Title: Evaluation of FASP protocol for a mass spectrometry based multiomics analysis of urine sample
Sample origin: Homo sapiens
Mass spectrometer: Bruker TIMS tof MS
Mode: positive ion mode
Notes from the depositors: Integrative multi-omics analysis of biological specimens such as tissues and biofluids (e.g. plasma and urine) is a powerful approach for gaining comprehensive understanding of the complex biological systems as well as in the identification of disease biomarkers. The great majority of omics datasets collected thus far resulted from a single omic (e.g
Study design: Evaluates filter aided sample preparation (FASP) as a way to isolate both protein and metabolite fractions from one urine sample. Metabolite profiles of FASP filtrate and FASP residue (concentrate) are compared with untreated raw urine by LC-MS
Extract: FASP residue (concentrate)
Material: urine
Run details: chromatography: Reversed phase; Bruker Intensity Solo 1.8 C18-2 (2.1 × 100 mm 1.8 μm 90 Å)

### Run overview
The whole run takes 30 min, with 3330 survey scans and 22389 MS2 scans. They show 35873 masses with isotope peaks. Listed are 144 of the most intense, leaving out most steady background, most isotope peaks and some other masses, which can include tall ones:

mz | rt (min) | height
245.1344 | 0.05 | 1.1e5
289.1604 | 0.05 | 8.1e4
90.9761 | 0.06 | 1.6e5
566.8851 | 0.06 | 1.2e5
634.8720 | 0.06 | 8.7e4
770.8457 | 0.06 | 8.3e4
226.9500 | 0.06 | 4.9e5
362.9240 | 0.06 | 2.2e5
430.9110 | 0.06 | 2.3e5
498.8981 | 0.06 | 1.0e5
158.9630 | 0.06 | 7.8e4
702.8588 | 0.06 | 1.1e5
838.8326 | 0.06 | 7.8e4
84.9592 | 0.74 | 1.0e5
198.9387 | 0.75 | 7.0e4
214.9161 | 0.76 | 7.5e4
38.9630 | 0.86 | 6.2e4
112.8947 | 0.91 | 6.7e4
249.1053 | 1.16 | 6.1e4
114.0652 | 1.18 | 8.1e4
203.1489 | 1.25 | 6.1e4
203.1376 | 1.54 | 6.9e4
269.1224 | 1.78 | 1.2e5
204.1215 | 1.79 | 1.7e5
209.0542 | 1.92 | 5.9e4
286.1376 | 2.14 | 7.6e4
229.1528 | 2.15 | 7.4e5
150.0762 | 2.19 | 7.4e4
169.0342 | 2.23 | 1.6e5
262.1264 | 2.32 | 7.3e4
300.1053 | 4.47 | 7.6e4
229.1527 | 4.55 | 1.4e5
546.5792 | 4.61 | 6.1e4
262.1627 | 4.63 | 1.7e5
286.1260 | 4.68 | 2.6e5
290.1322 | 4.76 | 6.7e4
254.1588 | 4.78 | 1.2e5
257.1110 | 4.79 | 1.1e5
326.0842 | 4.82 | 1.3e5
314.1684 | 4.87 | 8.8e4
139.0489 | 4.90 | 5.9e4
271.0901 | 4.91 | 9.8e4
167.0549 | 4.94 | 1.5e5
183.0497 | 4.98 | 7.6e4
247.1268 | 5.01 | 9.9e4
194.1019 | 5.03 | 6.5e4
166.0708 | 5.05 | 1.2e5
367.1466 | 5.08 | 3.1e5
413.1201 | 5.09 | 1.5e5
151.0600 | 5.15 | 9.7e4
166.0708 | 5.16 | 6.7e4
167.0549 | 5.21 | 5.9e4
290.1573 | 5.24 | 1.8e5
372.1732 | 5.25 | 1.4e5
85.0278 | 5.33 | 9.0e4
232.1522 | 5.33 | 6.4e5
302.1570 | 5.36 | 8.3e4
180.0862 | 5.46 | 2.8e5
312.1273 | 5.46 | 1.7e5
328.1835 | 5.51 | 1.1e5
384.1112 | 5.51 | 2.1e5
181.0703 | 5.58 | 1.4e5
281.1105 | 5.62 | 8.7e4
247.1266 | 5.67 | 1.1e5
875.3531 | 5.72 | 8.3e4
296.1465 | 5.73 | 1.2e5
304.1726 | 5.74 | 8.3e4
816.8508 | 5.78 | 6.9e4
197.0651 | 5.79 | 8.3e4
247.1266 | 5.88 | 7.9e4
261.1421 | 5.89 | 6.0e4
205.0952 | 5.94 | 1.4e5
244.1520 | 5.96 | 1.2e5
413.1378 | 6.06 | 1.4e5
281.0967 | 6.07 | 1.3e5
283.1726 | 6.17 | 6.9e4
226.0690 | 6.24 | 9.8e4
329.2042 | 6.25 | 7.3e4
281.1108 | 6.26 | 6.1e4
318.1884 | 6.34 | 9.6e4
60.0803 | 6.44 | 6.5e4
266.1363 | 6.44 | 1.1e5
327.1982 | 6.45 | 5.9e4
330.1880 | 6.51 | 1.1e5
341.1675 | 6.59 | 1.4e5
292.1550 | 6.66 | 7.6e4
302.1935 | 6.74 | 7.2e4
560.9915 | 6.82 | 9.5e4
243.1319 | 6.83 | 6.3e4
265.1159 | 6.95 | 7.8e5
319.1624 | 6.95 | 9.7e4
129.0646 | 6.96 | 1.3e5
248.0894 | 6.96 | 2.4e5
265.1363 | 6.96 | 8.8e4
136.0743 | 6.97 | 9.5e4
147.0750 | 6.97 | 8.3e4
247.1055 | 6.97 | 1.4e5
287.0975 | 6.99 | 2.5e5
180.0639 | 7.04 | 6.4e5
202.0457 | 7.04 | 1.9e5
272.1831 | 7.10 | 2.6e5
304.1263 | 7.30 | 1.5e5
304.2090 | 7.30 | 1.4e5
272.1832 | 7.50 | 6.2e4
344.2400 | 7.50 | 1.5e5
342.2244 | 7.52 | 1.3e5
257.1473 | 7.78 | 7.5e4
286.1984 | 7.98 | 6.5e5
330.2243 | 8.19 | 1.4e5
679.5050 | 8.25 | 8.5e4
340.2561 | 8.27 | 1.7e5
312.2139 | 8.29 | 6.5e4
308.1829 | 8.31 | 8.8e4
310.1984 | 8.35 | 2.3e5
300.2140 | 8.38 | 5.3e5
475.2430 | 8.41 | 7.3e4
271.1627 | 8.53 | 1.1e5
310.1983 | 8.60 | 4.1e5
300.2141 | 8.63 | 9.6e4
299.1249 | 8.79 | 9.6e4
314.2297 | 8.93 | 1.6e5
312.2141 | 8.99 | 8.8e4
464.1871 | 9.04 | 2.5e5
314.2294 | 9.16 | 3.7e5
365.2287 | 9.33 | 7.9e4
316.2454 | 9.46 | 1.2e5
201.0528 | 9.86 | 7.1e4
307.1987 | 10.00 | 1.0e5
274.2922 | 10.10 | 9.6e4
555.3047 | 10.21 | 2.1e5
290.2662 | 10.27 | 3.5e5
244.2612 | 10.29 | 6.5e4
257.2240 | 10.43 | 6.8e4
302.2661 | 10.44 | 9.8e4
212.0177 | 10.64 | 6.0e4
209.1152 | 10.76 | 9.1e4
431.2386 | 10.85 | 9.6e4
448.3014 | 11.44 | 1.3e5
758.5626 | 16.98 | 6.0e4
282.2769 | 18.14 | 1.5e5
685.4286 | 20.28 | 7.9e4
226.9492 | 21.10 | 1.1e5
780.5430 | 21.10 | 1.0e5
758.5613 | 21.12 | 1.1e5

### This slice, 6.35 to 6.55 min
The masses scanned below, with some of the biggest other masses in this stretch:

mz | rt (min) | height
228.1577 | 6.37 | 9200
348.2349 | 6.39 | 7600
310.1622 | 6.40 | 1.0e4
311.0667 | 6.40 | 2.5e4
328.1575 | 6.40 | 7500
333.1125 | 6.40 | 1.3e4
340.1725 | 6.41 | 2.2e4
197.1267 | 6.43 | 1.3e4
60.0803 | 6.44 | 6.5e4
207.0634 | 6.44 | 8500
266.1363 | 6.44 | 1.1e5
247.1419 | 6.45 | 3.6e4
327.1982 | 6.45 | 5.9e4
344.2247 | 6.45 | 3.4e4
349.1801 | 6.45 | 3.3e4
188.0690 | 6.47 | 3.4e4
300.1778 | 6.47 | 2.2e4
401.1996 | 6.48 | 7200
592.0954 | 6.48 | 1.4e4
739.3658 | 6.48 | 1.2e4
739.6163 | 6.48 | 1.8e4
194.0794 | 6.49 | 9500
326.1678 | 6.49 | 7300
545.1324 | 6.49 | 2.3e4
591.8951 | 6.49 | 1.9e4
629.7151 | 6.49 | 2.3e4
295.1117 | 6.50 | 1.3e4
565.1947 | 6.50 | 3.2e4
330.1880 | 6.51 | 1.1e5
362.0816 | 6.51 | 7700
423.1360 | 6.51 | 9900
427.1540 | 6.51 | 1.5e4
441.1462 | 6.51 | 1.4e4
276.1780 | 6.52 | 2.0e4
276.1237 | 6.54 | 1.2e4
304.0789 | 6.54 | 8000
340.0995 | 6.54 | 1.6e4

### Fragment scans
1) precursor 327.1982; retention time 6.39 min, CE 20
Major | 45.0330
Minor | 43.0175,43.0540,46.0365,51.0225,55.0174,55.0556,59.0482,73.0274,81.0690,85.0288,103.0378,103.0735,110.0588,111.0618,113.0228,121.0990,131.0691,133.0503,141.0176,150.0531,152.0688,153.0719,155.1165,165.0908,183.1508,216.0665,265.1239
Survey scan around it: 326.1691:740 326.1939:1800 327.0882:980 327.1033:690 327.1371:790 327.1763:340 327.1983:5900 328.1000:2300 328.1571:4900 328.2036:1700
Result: Ion C14H31O8+, likely [M+H]+ of C14H30O8; structure open. Likely class: Organooxygen compounds.
Peak assignments:
  m/z 131.0691 C6H11O3+
  m/z 113.0228 C5H5O3+
  m/z 103.0378 C4H7O3+
  m/z 85.0288 C4H5O2+
  m/z 73.0274 C3H5O2+
  m/z 59.0482 C3H7O+
  m/z 45.0330 C2H5O+
  m/z 43.0175 C2H3O+

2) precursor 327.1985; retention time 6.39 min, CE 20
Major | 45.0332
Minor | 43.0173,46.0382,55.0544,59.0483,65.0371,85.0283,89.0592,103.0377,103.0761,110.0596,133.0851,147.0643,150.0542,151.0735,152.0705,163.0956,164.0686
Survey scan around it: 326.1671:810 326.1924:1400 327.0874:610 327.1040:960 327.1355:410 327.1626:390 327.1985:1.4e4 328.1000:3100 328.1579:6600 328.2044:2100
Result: Ion C14H31O8+, likely [M+H]+ of C14H30O8; structure open.
Peak assignments:
  m/z 163.0956 C7H15O4+
  m/z 133.0851 C6H13O3+
  m/z 103.0377 C4H7O3+
  m/z 59.0483 C3H7O+
  m/z 45.0332 C2H5O+
  m/z 43.0173 C2H3O+

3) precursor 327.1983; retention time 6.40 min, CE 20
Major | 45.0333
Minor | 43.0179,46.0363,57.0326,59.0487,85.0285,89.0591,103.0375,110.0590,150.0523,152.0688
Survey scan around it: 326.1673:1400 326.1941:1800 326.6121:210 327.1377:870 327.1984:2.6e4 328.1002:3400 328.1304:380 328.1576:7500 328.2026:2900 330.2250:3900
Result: Ion C14H31O8+, likely [M+H]+ of C14H30O8; structure open. Likely class: Organooxygen compounds.
Peak assignments:
  m/z 103.0375 C4H7O3+
  m/z 59.0487 C3H7O+
  m/z 45.0333 C2H5O+
  m/z 43.0179 C2H3O+

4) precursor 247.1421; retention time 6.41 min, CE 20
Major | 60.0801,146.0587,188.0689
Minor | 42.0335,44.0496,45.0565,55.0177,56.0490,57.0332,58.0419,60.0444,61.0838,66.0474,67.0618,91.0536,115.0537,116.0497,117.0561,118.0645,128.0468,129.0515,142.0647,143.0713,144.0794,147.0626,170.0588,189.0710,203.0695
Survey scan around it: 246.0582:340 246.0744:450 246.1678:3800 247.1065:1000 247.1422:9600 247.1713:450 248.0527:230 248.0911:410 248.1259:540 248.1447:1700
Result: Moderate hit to Hypaphorine, C[N+](C)(C)C(Cc1c[nH]c2ccccc12)C(=O)[O-]; C14H18N2O2 as [M+H]+. The formula is firmer than the structure.
Peak assignments:
  m/z 188.0689 C11H10NO2+ loss of C3H9N
  m/z 170.0588 C11H8NO+
  m/z 146.0587 C9H8NO+
  m/z 144.0794 C10H10N+
  m/z 143.0713 C10H9N+•
  m/z 142.0647 C10H8N+
  m/z 118.0645 C8H8N+
  m/z 115.0537 C9H7+
  m/z 91.0536 C7H7+
  m/z 60.0801 C3H10N+

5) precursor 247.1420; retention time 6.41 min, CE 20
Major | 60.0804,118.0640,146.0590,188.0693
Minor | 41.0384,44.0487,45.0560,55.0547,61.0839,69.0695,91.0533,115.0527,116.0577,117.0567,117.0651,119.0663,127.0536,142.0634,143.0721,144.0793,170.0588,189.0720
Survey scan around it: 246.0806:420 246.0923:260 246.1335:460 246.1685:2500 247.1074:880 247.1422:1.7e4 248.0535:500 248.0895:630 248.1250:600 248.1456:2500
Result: C14H18N2O2, [M+H]+: Hypaphorine or an isomer (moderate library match). C[N+](C)(C)C(Cc1c[nH]c2ccccc12)C(=O)[O-]. Belongs to Carboxylic acids and derivatives.
Peak assignments:
  m/z 188.0693 C11H10NO2+ loss of C3H9N
  m/z 170.0588 C11H8NO+
  m/z 146.0590 C9H8NO+
  m/z 144.0793 C10H10N+
  m/z 143.0721 C10H9N+•
  m/z 142.0634 C10H8N+
  m/z 118.0640 C8H8N+
  m/z 117.0651 C4H9N2O2+
  m/z 115.0527 C9H7+
  m/z 91.0533 C7H7+
  m/z 60.0804 C3H10N+

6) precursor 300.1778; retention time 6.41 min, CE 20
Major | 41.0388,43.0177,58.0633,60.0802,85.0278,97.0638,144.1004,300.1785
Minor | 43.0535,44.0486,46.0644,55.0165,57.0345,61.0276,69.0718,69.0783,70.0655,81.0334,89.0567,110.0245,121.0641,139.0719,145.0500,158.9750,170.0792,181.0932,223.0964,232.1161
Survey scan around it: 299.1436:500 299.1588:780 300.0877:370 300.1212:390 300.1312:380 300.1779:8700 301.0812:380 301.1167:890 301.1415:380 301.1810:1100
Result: Level 3: CAR 8:2;O | C15H25NO5 | [M+H]+.
Peak assignments:
  m/z 300.1785 precursor
  m/z 232.1161 C10H18NO5+ loss of C5H8
  m/z 170.0792 C8H12NO3+
  m/z 144.1004 C7H14NO2+
  m/z 121.0641 C8H9O+
  m/z 97.0638 C6H9O+
  m/z 85.0278 C4H5O2+
  m/z 81.0334 C5H5O+
  m/z 70.0655 C4H8N+
  m/z 61.0276 C2H5O2+
  m/z 60.0802 C3H10N+
  m/z 55.0165 C3H3O+
  m/z 46.0644 C2H8N+
  m/z 44.0486 C2H6N+
  m/z 43.0535 C3H7+
  m/z 43.0177 C2H3O+
  m/z 41.0388 C3H5+

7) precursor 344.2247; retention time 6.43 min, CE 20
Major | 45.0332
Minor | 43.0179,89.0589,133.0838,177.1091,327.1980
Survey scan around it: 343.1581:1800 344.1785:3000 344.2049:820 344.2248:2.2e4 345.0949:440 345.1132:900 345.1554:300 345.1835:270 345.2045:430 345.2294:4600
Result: Appears at about the same time as scan 1, and the two masses fit one molecule, C14H30O8, as [M+H]+ there and [M+NH4]+ here. [M+NH4]+ of C14H30O8, probably heptaethylene glycol, OCCOCCOCCOCCOCCOCCOCCO. Likely class: Organooxygen compounds.
Ranked candidates for C14H30O8 [M+NH4]+:
  heptaethylene glycol, OCCOCCOCCOCCOCCOCCOCCO, p=87%
  something else, p=13%
Peak assignments:
  m/z 89.0589 C4H9O2+ (*CCOCCO)
  m/z 45.0332 C2H5O+

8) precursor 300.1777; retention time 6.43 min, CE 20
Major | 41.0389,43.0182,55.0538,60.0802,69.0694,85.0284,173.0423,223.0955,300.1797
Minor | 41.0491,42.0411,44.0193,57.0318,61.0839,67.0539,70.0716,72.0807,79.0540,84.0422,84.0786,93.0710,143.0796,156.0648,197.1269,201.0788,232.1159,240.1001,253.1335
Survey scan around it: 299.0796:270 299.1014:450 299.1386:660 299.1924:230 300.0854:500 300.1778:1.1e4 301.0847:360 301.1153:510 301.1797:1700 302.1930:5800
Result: Ion formula C15H26NO5+; adduct and structure open.
Peak assignments:
  m/z 300.1797 precursor
  m/z 232.1159 C10H18NO5+ loss of C5H8
  m/z 223.0955 C12H15O4+
  m/z 173.0423 C7H9O5+
  m/z 156.0648 C7H10NO3+
  m/z 85.0284 C4H5O2+
  m/z 79.0540 C6H7+
  m/z 72.0807 C4H10N+
  m/z 69.0694 C5H9+
  m/z 67.0539 C5H7+
  m/z 60.0802 C3H10N+
  m/z 55.0538 C4H7+
  m/z 43.0182 C2H3O+
  m/z 41.0389 C3H5+

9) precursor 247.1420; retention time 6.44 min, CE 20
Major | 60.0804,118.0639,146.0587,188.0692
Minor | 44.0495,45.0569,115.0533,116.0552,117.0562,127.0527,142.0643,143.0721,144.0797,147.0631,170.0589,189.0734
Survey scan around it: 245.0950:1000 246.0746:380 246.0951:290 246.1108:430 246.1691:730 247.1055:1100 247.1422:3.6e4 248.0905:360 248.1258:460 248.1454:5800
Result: C14H18N2O2, seen as [M+H]+. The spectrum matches Hypaphorine, C[N+](C)(C)C(Cc1c[nH]c2ccccc12)C(=O)[O-] (MSI level 2). (Carboxylic acids and derivatives).
Peak assignments:
  m/z 188.0692 C11H10NO2+ loss of C3H9N
  m/z 170.0589 C11H8NO+
  m/z 146.0587 C9H8NO+
  m/z 144.0797 C10H10N+
  m/z 143.0721 C10H9N+•
  m/z 142.0643 C10H8N+
  m/z 118.0639 C8H8N+ (*c1c[nH]c2ccccc12)
  m/z 117.0562 C8H7N+•
  m/z 115.0533 C9H7+
  m/z 60.0804 C3H10N+ protonated trimethylamine

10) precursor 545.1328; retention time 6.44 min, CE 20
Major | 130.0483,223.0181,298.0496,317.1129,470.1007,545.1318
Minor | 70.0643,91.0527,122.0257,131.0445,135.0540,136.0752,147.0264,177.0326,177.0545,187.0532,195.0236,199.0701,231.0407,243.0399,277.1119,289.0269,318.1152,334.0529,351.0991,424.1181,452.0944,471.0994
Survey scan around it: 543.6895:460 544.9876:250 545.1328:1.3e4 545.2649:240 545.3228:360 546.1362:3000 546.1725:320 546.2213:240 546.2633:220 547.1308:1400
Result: Fragments with one fitting formula: 136.0752 C8H10NO+, 70.0643 C4H8N+.

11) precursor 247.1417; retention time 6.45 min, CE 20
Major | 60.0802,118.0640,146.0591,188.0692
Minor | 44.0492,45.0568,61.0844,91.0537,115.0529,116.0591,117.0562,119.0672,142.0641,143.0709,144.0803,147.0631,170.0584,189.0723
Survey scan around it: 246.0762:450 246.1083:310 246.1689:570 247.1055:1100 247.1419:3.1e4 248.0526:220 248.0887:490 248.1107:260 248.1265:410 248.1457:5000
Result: Neutral formula C14H18N2O2 ([M+H]+); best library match Hypaphorine, SMILES c1[nH]c2ccccc2c1CC(C(=O)[O-])[N+](C)(C)C. Belongs to Organic acids and derivatives > Carboxylic acids and derivatives.
Peak assignments:
  m/z 188.0692 C11H10NO2+ loss of C3H9N
  m/z 170.0584 C11H8NO+
  m/z 146.0591 C9H8NO+
  m/z 144.0803 C10H10N+
  m/z 142.0641 C10H8N+
  m/z 118.0640 C8H8N+ (*c1c[nH]c2ccccc12)
  m/z 117.0562 C8H7N+•
  m/z 115.0529 C9H7+
  m/z 91.0537 C7H7+
  m/z 60.0802 C3H10N+ protonated trimethylamine

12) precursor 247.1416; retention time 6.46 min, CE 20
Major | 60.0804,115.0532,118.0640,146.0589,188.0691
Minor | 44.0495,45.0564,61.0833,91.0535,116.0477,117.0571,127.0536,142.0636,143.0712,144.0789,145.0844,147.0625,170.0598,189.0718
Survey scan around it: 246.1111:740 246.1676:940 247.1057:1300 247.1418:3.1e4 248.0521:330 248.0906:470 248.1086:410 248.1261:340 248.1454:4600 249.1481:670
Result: [M]+ of C14H19N2O2, probably Hypaphorine, C[N+](C)(C)C(Cc1c[nH]c2ccccc12)C(=O)O. Likely class: Carboxylic acids and derivatives.
Ranked candidates for C14H19N2O2 [M]+:
  Hypaphorine, C[N+](C)(C)C(Cc1c[nH]c2ccccc12)C(=O)O, p=90%
  something else, p=10%
Peak assignments:
  m/z 188.0691 C11H10NO2+ (*C(Cc1c[nH]c2ccccc12)C(=O)O)
  m/z 146.0589 C9H8NO+
  m/z 144.0789 C10H10N+
  m/z 143.0712 C10H9N+•
  m/z 142.0636 C10H8N+
  m/z 118.0640 C8H8N+ (*c1c[nH]c2ccccc12)
  m/z 115.0532 C9H7+
  m/z 91.0535 C7H7+
  m/z 60.0804 C3H10N+ protonated trimethylamine
  m/z 44.0495 C2H6N+

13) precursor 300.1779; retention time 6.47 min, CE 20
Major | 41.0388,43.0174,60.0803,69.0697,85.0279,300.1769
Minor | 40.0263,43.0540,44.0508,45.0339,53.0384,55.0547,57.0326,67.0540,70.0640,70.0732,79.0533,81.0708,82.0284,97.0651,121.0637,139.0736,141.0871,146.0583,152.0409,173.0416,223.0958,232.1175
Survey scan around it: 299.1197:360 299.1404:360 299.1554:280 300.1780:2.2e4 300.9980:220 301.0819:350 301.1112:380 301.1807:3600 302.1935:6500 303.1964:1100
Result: Lipid: CAR 8:2;O (C15H25NO5, [M+H]+).
Peak assignments:
  m/z 300.1769 precursor
  m/z 223.0958 C12H15O4+
  m/z 146.0583 C9H8NO+
  m/z 139.0736 C8H11O2+
  m/z 121.0637 C8H9O+
  m/z 97.0651 C6H9O+
  m/z 85.0279 C4H5O2+
  m/z 82.0284 C4H4NO+
  m/z 79.0533 C6H7+
  m/z 70.0640 C4H8N+
  m/z 69.0697 C5H9+
  m/z 67.0540 C5H7+
  m/z 60.0803 C3H10N+
  m/z 57.0326 C3H5O+
  m/z 55.0547 C4H7+
  m/z 53.0384 C4H5+
  m/z 45.0339 C2H5O+
  m/z 43.0540 C3H7+
  m/z 43.0174 C2H3O+
  m/z 41.0388 C3H5+

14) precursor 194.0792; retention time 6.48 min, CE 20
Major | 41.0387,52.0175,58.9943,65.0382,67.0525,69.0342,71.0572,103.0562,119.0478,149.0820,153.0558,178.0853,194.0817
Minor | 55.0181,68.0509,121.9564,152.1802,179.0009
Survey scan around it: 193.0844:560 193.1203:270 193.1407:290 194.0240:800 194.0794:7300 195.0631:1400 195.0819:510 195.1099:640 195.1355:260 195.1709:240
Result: Losses from the precursor: C2H5NO2 to 119.0478, C5H7NO3 to 65.0382. Fragments with one fitting formula: 119.0478 C8H7O+, 65.0382 C5H5+, 52.0175 C3H2N+, 41.0387 C3H5+.

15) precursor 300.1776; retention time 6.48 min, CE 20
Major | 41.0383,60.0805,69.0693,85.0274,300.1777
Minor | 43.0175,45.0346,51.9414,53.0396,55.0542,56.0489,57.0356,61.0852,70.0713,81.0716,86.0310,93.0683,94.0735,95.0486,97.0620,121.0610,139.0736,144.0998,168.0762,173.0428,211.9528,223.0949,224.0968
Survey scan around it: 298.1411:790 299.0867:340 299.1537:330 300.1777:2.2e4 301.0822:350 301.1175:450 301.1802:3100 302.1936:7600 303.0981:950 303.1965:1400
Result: Ion formula C15H26NO5+; adduct and structure open.
Peak assignments:
  m/z 300.1777 precursor
  m/z 223.0949 C12H15O4+
  m/z 173.0428 C7H9O5+
  m/z 139.0736 C8H11O2+
  m/z 95.0486 C6H7O+
  m/z 93.0683 C7H9+
  m/z 85.0274 C4H5O2+
  m/z 69.0693 C5H9+
  m/z 60.0805 C3H10N+
  m/z 56.0489 C3H6N+
  m/z 55.0542 C4H7+
  m/z 43.0175 C2H3O+
  m/z 41.0383 C3H5+

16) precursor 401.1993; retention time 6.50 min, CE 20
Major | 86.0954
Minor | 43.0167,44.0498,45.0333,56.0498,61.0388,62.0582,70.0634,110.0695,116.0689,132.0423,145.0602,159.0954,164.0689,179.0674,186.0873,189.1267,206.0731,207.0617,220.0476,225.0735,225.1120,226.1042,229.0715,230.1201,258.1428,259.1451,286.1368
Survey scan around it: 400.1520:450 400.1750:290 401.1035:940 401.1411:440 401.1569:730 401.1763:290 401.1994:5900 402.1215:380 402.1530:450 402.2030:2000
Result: Best ion formula, uncertain: C17H29N4O7+. This spectrum alone may not be enough to confirm it.
Peak assignments:
  m/z 286.1368 C12H20N3O5+
  m/z 258.1428 C11H20N3O4+
  m/z 226.1042 C9H14N4O3+•
  m/z 225.0735 C11H13O5+
  m/z 207.0617 C9H9N3O3+•
  m/z 189.1267 C13H17O+
  m/z 179.0674 C8H9N3O2+•
  m/z 164.0689 C9H10NO2+
  m/z 145.0602 C5H9N2O3+
  m/z 132.0423 C6H4N4+•
  m/z 116.0689 C5H10NO2+
  m/z 86.0954 C5H12N+
  m/z 56.0498 C3H6N+
  m/z 45.0333 C2H5O+
  m/z 44.0498 C2H6N+
  m/z 43.0167 C2H3O+

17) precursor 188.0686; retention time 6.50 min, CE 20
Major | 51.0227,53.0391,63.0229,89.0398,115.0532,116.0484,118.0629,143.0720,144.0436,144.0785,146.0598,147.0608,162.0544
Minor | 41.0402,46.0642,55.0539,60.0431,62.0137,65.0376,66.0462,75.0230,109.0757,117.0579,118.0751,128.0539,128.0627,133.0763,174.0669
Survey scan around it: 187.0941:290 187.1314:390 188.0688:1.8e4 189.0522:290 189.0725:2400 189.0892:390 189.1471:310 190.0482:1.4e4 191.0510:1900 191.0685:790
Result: Elutes with scan 9, whose fragments include this mass, so it may be a piece broken off in the ion source. Without that clue: Ion formula C11H10NO2+; adduct and structure open.
Peak assignments:
  m/z 162.0544 C9H8NO2+ loss of C2H2
  m/z 146.0598 C9H8NO+ loss of C2H2O
  m/z 144.0436 C9H6NO+ loss of C2H4O
  m/z 143.0720 C10H9N+•
  m/z 116.0484 C8H6N+ loss of C3H4O2
  m/z 115.0532 C9H7+ loss of C2H3NO2
  m/z 65.0376 C5H5+
  m/z 63.0229 C5H3+
  m/z 53.0391 C4H5+
  m/z 51.0227 C4H3+

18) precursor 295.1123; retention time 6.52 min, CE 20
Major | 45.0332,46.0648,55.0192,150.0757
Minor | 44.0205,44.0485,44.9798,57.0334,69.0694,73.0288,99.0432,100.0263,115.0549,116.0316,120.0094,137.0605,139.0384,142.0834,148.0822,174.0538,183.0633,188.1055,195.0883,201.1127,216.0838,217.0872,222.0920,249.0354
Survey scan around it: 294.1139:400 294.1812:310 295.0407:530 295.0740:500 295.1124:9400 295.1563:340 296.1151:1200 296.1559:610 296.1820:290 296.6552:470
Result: Fragments with one fitting formula: 139.0384 C7H7O3+, 99.0432 C5H7O2+, 69.0694 C5H9+, 57.0334 C3H5O+, 46.0648 C2H8N+, 45.0332 C2H5O+.

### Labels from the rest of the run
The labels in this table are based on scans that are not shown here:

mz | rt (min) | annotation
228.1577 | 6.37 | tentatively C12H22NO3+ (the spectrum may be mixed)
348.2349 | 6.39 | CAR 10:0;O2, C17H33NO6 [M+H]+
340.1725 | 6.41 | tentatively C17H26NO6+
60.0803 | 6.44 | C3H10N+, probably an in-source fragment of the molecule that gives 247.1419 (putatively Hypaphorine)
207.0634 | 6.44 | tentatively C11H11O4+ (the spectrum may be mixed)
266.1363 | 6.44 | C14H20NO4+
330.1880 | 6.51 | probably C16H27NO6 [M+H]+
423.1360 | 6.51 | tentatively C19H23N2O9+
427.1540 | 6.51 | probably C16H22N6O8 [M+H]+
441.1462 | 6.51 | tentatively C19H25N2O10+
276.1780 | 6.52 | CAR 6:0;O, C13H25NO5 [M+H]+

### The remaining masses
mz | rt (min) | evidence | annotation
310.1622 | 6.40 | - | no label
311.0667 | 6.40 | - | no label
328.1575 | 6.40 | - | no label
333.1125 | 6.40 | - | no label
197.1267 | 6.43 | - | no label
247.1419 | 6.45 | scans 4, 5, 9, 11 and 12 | putatively Hypaphorine, C14H18N2O2 [M+H]+
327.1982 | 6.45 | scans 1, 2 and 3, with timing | probably [M+H]+ of the molecule that gives 344.2247 (likely heptaethylene glycol), usually a lab contaminant
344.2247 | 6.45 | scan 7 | likely heptaethylene glycol, C14H30O8 [M+NH4]+, usually a lab contaminant
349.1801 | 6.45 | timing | probably [M+Na]+ of the molecule that gives 344.2247 (likely heptaethylene glycol), usually a lab contaminant
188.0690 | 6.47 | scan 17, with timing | C11H10NO2+, probably an in-source fragment of the molecule that gives 247.1419 (putatively Hypaphorine)
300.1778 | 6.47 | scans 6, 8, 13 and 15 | CAR 8:2;O, C15H25NO5 [M+H]+
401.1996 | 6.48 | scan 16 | tentatively C17H29N4O7+
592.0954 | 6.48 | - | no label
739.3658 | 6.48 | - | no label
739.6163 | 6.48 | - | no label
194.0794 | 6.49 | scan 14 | no label
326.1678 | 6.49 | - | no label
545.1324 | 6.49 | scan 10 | no label
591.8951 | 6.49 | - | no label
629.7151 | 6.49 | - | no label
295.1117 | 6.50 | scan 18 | no label
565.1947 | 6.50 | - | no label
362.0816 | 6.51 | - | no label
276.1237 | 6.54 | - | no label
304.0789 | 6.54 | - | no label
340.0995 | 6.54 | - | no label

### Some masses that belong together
- At 6.45 min, 3 masses probably come from one molecule, putatively Hypaphorine (C14H18N2O2): 247.1419 [M+H]+, 60.0803 fragment and 188.0690 fragment.
- At 6.45 min, 3 masses probably come from one molecule, likely heptaethylene glycol (C14H30O8), usually a lab contaminant: 344.2247 [M+NH4]+, 327.1982 [M+H]+ and 349.1801 [M+Na]+.